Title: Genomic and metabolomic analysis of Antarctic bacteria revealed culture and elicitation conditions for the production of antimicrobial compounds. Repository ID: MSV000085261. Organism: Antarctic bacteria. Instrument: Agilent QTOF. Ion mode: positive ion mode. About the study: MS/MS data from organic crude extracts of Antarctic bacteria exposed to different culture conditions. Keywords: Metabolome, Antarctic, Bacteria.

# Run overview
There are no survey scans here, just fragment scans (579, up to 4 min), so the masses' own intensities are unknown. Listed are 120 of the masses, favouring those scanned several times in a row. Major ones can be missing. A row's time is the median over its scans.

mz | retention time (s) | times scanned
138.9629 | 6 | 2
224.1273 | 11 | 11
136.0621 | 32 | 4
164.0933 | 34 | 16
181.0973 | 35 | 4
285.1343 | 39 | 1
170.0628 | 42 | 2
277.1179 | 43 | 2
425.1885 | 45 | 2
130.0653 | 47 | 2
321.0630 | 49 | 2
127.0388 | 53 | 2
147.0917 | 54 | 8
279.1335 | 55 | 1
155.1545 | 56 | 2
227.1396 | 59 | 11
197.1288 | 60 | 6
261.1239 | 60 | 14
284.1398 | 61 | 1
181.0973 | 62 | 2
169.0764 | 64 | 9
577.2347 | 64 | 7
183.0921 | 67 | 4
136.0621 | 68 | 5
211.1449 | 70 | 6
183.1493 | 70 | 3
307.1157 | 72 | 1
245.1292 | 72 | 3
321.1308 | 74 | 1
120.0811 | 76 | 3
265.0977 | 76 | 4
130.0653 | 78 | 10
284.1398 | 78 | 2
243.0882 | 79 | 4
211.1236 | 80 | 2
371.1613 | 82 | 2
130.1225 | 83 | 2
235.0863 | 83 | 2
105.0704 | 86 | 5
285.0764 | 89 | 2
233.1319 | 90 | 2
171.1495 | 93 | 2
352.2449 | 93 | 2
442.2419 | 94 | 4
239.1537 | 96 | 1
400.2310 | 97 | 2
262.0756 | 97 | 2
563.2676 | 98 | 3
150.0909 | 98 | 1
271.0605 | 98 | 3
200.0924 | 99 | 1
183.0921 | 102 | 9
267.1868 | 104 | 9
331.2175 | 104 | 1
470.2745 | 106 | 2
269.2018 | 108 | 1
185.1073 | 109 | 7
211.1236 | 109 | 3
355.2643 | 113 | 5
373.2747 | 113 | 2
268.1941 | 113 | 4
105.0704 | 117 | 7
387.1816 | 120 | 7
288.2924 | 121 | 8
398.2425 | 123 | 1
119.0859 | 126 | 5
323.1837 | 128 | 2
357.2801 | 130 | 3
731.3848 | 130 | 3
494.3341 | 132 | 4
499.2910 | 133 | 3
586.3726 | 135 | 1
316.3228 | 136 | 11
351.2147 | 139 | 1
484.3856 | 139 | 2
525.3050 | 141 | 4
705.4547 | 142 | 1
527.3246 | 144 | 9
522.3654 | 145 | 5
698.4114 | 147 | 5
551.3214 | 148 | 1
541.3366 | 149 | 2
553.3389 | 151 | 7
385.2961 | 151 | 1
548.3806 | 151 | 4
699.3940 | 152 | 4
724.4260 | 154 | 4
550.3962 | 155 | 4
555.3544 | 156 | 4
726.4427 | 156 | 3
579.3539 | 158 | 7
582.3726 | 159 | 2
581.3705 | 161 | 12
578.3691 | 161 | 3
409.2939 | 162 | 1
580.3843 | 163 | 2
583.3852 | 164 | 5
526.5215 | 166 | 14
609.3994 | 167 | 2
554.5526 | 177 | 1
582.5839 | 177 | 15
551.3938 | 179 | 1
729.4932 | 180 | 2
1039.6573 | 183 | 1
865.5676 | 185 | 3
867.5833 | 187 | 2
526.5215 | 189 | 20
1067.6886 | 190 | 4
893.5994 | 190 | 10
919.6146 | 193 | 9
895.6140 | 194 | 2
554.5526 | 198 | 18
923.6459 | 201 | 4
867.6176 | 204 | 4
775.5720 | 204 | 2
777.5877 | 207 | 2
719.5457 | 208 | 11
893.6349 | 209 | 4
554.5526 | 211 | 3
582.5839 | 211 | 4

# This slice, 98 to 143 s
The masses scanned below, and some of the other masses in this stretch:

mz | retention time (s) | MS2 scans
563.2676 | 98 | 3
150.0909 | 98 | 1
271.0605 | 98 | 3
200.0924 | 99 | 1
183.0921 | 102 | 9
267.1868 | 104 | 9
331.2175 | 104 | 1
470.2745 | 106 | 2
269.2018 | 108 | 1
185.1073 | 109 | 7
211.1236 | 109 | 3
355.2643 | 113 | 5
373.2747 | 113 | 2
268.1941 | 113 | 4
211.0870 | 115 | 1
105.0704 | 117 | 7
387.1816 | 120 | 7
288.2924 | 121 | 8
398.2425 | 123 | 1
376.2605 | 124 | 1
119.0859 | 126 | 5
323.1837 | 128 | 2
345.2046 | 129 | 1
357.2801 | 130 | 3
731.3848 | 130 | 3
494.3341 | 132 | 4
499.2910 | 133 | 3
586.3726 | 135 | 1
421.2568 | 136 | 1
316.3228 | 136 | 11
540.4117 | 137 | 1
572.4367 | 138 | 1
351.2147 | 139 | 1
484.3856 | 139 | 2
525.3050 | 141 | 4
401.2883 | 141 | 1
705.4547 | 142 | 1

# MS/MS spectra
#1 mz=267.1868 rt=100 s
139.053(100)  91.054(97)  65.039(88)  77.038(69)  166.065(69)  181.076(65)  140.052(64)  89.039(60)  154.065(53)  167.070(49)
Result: Ion formula probably C18H23N2+.
Annotated peaks:
  181.076 = C12H9N2+ (C6H14 lost)
  166.065 = C12H8N+
  154.065 = C11H8N+
  139.053 = C11H7+
  91.054 = C7H7+
  89.039 = C7H5+
  77.038 = C6H5+
  65.039 = C5H5+

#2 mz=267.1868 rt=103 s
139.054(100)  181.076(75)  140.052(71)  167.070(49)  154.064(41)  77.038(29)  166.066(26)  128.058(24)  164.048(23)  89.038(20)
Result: Probably not a sample metabolite as such: calcium adduct ion, CaC14H29NO+.

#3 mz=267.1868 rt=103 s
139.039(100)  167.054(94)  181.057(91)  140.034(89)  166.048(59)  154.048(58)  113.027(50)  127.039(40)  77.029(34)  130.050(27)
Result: Ion formula probably C18H23N2+. A better scan would help confirm this. Some main peaks are unassigned, so the spectrum may be mixed.

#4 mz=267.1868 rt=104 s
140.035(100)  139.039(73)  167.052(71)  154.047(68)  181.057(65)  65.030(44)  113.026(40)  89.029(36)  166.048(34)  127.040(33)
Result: Ion formula probably C18H23N2+. A better scan would help confirm this. Some main peaks are unassigned, so the spectrum may be mixed.

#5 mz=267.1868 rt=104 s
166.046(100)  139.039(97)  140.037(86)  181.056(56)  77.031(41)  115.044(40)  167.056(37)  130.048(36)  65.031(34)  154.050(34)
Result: Ion formula probably C18H23N2+. A better scan would help confirm this. Some main peaks are unassigned, so the spectrum may be mixed.

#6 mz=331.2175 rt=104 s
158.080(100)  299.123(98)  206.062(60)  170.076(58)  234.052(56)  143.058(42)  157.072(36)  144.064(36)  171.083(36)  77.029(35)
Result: Ion formula probably C23H27N2+. A better scan would help confirm this. Some main peaks are unassigned, so the spectrum may be mixed.

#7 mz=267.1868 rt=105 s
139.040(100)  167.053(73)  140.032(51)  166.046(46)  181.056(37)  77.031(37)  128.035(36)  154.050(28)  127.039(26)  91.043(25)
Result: Ion formula probably C18H23N2+. A better scan would help confirm this. Some main peaks are unassigned, so the spectrum may be mixed.

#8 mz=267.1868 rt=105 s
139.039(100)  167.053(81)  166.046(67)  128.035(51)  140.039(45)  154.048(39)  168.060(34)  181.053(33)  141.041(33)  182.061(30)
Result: Ion formula probably C18H23N2+. A better scan would help confirm this. Some main peaks are unassigned, so the spectrum may be mixed.

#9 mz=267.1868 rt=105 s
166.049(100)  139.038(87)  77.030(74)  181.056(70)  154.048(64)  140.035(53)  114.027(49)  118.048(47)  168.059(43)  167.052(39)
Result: Ion formula probably C18H23N2+. A better scan would help confirm this. Some main peaks are unassigned, so the spectrum may be mixed.

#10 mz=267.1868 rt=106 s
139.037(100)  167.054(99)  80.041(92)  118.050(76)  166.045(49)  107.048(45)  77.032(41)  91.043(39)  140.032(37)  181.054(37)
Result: Ion formula probably C18H23N2+. A better scan would help confirm this. Some main peaks are unassigned, so the spectrum may be mixed.

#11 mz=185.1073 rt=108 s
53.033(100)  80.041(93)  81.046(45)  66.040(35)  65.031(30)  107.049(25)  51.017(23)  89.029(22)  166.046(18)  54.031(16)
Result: Ion formula C12H13N2+; adduct and structure open. A better scan would help confirm this. Some main peaks are unassigned, so the spectrum may be mixed.

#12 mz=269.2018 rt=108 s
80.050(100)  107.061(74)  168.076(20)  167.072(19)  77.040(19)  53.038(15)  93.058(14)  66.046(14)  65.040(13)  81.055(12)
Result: Likely 6PPD, CC(C)CC(C)Nc1ccc(Nc2ccccc2)cc1 (C18H24N2, [M+H]+). Class: Organonitrogen compounds.
Annotated peaks:
  107.061 = C6H7N2+
  80.050 = C5H6N+
  77.040 = C6H5+ phenyl
  65.040 = C5H5+
  53.038 = C4H5+
Possible structures for C18H24N2 [M+H]+ (probability):
  6PPD, CC(C)CC(C)Nc1ccc(Nc2ccccc2)cc1, p=87%
  4-N-hexan-2-yl-1-N-phenylbenzene-1,4-diamine, CCCCC(C)Nc1ccc(Nc2ccccc2)cc1, p=4%
  other, p=9%

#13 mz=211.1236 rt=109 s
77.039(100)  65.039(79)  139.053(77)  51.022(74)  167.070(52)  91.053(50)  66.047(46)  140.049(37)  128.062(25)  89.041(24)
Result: Likely formula C14H14N2 ([M+H]+, ion C14H15N2+).
Annotated peaks:
  140.049 = C10H6N+ (C4H9N lost)
  139.053 = C11H7+ (C3H8N2 lost)
  91.053 = C7H7+
  77.039 = C6H5+
  65.039 = C5H5+
  51.022 = C4H3+
Possible structures for C14H14N2 [M+H]+ (probability):
  N,N-diphenylaziridin-1-amine, c1ccc(N(c2ccccc2)N2CC2)cc1, p=7%
  2-ethenyl-1,1-diphenylhydrazine, C=CNN(c1ccccc1)c1ccccc1, p=5%
  other, p=88%

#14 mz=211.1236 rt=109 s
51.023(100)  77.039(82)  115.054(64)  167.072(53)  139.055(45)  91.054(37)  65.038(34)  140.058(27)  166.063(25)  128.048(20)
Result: Likely formula C14H14N2 ([M+H]+, ion C14H15N2+).
Annotated peaks:
  166.063 = C12H8N+ (C2H7N lost)
  139.055 = C11H7+ (C3H8N2 lost)
  128.048 = C9H6N+ (C5H9N lost)
  115.054 = C9H7+ (C5H8N2 lost)
  91.054 = C7H7+
  77.039 = C6H5+
  65.038 = C5H5+
  51.023 = C4H3+
Possible structures for C14H14N2 [M+H]+ (probability):
  N,N-diphenylaziridin-1-amine, c1ccc(N(c2ccccc2)N2CC2)cc1, p=7%
  2-ethenyl-1,1-diphenylhydrazine, C=CNN(c1ccccc1)c1ccccc1, p=5%
  other, p=88%

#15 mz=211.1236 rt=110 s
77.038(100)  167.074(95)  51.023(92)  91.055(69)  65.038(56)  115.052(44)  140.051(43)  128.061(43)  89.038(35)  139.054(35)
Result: Likely formula C14H14N2 ([M+H]+, ion C14H15N2+).
Annotated peaks:
  139.054 = C11H7+ (C3H8N2 lost)
  115.052 = C9H7+ (C5H8N2 lost)
  91.055 = C7H7+
  89.038 = C7H5+
  77.038 = C6H5+
  65.038 = C5H5+
  51.023 = C4H3+
Possible structures for C14H14N2 [M+H]+ (probability):
  N,N-diphenylaziridin-1-amine, c1ccc(N(c2ccccc2)N2CC2)cc1, p=7%
  2-ethenyl-1,1-diphenylhydrazine, C=CNN(c1ccccc1)c1ccccc1, p=5%
  other, p=88%

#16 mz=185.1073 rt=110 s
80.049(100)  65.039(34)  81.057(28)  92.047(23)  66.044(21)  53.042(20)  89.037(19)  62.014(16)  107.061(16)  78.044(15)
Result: Ion formula probably C12H13N2+.
Annotated peaks:
  107.061 = C6H7N2+ (C6H6 lost)
  89.037 = C7H5+ (C5H8N2 lost)
  80.049 = C5H6N+
  65.039 = C5H5+
Possible structures for C12H12N2 [M+H]+ (probability):
  N-Phenyl-1,4-benzenediamine, Nc1ccc(Nc2ccccc2)cc1, p=26%
  N-(pyridin-3-ylmethyl)aniline, c1ccc(NCc2cccnc2)cc1, p=5%
  Hydrazobenzene, c1ccc(NNc2ccccc2)cc1, p=5%
  other, p=64%

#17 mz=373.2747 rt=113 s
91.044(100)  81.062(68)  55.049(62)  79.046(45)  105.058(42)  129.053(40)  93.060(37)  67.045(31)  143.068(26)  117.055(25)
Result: Ion formula C24H37O3+; adduct and structure open. A better scan would help confirm this. Some main peaks are unassigned, so the spectrum may be mixed.

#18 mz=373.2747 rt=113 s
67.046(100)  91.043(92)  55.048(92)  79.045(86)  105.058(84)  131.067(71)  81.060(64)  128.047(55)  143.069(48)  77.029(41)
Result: Ion formula C24H37O3+; adduct and structure open. A better scan would help confirm this. Some main peaks are unassigned, so the spectrum may be mixed.

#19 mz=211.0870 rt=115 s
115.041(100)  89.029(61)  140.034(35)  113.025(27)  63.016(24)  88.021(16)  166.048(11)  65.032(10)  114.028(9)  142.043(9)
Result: Ion formula probably C13H11N2O+. A better scan would help confirm this. Some main peaks are unassigned, so the spectrum may be mixed.

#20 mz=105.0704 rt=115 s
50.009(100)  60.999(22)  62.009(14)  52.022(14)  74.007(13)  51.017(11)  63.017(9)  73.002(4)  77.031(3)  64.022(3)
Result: Ion formula C8H9+; adduct and structure open. Some main peaks are unassigned, so the spectrum may be mixed.

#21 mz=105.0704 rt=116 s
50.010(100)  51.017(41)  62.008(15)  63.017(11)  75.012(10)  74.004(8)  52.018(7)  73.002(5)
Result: Ion formula C8H9+; adduct and structure open. Some main peaks are unassigned, so the spectrum may be mixed.

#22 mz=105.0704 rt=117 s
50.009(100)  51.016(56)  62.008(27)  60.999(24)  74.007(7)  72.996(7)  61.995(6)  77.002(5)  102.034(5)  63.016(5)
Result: Ion formula C8H9+; adduct and structure open. Some main peaks are unassigned, so the spectrum may be mixed.

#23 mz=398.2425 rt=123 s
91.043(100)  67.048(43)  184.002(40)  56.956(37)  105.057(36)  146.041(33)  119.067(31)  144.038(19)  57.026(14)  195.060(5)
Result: Ion formula probably C21H33N3NaO3+. This ion alone may not settle the call.

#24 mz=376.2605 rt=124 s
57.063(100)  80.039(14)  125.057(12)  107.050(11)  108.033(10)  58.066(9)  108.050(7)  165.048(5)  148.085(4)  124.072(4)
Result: Ion formula probably C21H34N3O3+. A better scan would help confirm this. Some main peaks are unassigned, so the spectrum may be mixed.

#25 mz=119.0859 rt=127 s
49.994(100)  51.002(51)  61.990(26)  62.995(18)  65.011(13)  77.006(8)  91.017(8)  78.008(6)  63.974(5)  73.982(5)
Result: Ion formula C9H11+; adduct and structure open. A better scan would help confirm this. Some main peaks are unassigned, so the spectrum may be mixed.

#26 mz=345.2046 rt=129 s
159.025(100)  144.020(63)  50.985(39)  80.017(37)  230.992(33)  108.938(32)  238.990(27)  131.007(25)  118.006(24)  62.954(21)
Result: Ion formula probably C21H29O4+. This ion alone may not settle the call. Some main peaks are unassigned, so the spectrum may be mixed.

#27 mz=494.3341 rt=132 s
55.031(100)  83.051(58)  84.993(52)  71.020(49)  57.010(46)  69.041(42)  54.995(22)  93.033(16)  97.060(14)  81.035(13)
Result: Ion formula C24H48NO9+; adduct and structure open. A better scan would help confirm this. Some main peaks are unassigned, so the spectrum may be mixed.

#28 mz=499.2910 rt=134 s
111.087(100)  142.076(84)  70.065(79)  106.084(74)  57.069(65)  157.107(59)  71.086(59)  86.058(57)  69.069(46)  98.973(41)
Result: Low-mass fragments fit 106.084 C4H12NO2+, 71.086 C5H11+, 70.065 C4H8N+, 69.069 C5H9+, 57.069 C4H9+. Commonly read as 70.065 (proline immonium), though other structures fit.

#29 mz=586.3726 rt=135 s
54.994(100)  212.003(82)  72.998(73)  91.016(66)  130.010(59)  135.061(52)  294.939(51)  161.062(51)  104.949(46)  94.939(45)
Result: No confident match or formula.

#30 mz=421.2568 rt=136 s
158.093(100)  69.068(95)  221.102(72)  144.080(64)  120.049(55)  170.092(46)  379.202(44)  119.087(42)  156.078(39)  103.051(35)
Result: Low-mass fragments fit 69.068 C5H9+.

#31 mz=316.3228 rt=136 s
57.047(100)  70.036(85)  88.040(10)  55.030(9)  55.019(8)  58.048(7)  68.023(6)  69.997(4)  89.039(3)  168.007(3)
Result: Ion formula probably C19H42NO2+. A better scan would help confirm this. Some main peaks are unassigned, so the spectrum may be mixed.

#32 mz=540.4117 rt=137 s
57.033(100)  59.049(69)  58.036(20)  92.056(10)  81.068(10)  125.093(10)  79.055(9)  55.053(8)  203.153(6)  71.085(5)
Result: Low-mass fragments fit 79.055 C6H7+, 59.049 C3H7O+, 57.033 C3H5O+, 55.053 C4H7+.

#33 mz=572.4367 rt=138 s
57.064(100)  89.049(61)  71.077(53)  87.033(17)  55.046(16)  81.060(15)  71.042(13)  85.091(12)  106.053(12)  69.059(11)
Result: Ion formula C28H62NO10+; adduct and structure open. A better scan would help confirm this. Some main peaks are unassigned, so the spectrum may be mixed.

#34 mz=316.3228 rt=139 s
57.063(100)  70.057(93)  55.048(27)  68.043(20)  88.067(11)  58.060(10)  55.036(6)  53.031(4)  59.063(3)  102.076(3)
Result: Ion formula probably C19H42NO2+. A better scan would help confirm this. Some main peaks are unassigned, so the spectrum may be mixed.

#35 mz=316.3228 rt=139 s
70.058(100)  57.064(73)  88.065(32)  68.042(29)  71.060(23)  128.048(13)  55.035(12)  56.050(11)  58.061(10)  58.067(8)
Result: Ion formula probably C19H42NO2+. A better scan would help confirm this. Some main peaks are unassigned, so the spectrum may be mixed.

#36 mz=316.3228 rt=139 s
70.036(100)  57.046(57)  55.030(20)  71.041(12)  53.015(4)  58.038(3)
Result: Ion formula probably C19H42NO2+. A better scan would help confirm this. Some main peaks are unassigned, so the spectrum may be mixed.

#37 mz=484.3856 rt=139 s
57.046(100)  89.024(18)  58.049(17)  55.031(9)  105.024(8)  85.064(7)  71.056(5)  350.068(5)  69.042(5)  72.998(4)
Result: Ion formula probably C24H54NO8+. A better scan would help confirm this. Some main peaks are unassigned, so the spectrum may be mixed.

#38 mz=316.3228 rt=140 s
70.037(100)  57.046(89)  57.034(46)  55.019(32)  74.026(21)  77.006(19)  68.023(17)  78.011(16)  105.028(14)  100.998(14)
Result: Ion formula probably C19H42NO2+. A better scan would help confirm this. Some main peaks are unassigned, so the spectrum may be mixed.

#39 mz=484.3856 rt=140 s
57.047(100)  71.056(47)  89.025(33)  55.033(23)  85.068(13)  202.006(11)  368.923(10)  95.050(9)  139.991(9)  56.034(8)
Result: Ion formula probably C24H54NO8+. A better scan would help confirm this. Some main peaks are unassigned, so the spectrum may be mixed.

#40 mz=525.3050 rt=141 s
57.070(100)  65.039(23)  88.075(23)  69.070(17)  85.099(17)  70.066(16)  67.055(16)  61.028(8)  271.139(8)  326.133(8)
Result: Low-mass fragments fit 88.075 C4H10NO+, 85.099 C6H13+, 70.066 C4H8N+, 69.070 C5H9+, 67.055 C5H7+, 65.039 C5H5+, 61.028 C2H5O2+, 57.070 C4H9+. Commonly read as 70.066 (proline immonium), though other structures fit.

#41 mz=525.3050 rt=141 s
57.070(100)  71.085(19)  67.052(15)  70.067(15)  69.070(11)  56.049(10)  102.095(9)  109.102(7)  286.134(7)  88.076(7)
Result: Low-mass fragments fit 109.102 C8H13+, 88.076 C4H10NO+, 71.085 C5H11+, 69.070 C5H9+, 57.070 C4H9+, 56.049 C3H6N+.

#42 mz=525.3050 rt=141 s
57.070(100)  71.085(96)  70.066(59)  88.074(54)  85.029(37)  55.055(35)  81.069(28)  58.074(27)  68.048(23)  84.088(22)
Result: Low-mass fragments fit 88.074 C4H10NO+, 85.029 C4H5O2+, 71.085 C5H11+, 70.066 C4H8N+, 57.070 C4H9+, 55.055 C4H7+. Commonly read as 70.066 (proline immonium), though other structures fit.

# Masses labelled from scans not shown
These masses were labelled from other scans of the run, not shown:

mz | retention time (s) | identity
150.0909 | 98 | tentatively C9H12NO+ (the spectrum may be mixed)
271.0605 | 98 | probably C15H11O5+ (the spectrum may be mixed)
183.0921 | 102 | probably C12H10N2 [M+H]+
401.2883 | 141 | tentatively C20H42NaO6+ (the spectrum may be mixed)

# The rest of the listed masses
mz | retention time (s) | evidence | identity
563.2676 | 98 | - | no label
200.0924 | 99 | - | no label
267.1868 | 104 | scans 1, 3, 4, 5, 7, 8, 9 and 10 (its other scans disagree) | tentatively C18H23N2+
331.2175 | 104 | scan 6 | tentatively C23H27N2+ (the spectrum may be mixed)
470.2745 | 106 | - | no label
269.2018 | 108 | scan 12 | likely 6PPD, C18H24N2 [M+H]+, usually a lab contaminant
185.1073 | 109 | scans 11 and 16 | probably C12H13N2+ (the spectrum may be mixed)
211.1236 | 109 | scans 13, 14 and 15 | probably C14H14N2 [M+H]+
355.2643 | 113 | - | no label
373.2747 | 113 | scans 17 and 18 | probably C24H37O3+ (the spectrum may be mixed)
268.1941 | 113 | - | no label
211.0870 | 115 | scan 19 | tentatively C13H11N2O+ (the spectrum may be mixed)
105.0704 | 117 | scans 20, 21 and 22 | probably C8H9+ (the spectrum may be mixed)
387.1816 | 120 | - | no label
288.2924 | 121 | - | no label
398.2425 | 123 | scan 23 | tentatively C21H33N3NaO3+
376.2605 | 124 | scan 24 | tentatively C21H34N3O3+ (the spectrum may be mixed)
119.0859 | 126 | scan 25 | probably C9H11+ (the spectrum may be mixed)
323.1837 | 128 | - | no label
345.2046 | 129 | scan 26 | tentatively C21H29O4+ (the spectrum may be mixed)
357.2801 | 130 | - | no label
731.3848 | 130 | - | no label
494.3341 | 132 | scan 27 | probably C24H48NO9+ (the spectrum may be mixed)
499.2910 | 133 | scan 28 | no label
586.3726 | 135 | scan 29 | no label
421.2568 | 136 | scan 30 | no label
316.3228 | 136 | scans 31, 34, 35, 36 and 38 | tentatively C19H42NO2+ (the spectrum may be mixed)
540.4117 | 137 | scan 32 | no label
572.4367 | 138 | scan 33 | probably C28H62NO10+ (the spectrum may be mixed)
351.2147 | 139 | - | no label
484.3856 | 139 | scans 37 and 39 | tentatively C24H54NO8+ (the spectrum may be mixed)
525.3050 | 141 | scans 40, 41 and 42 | no label
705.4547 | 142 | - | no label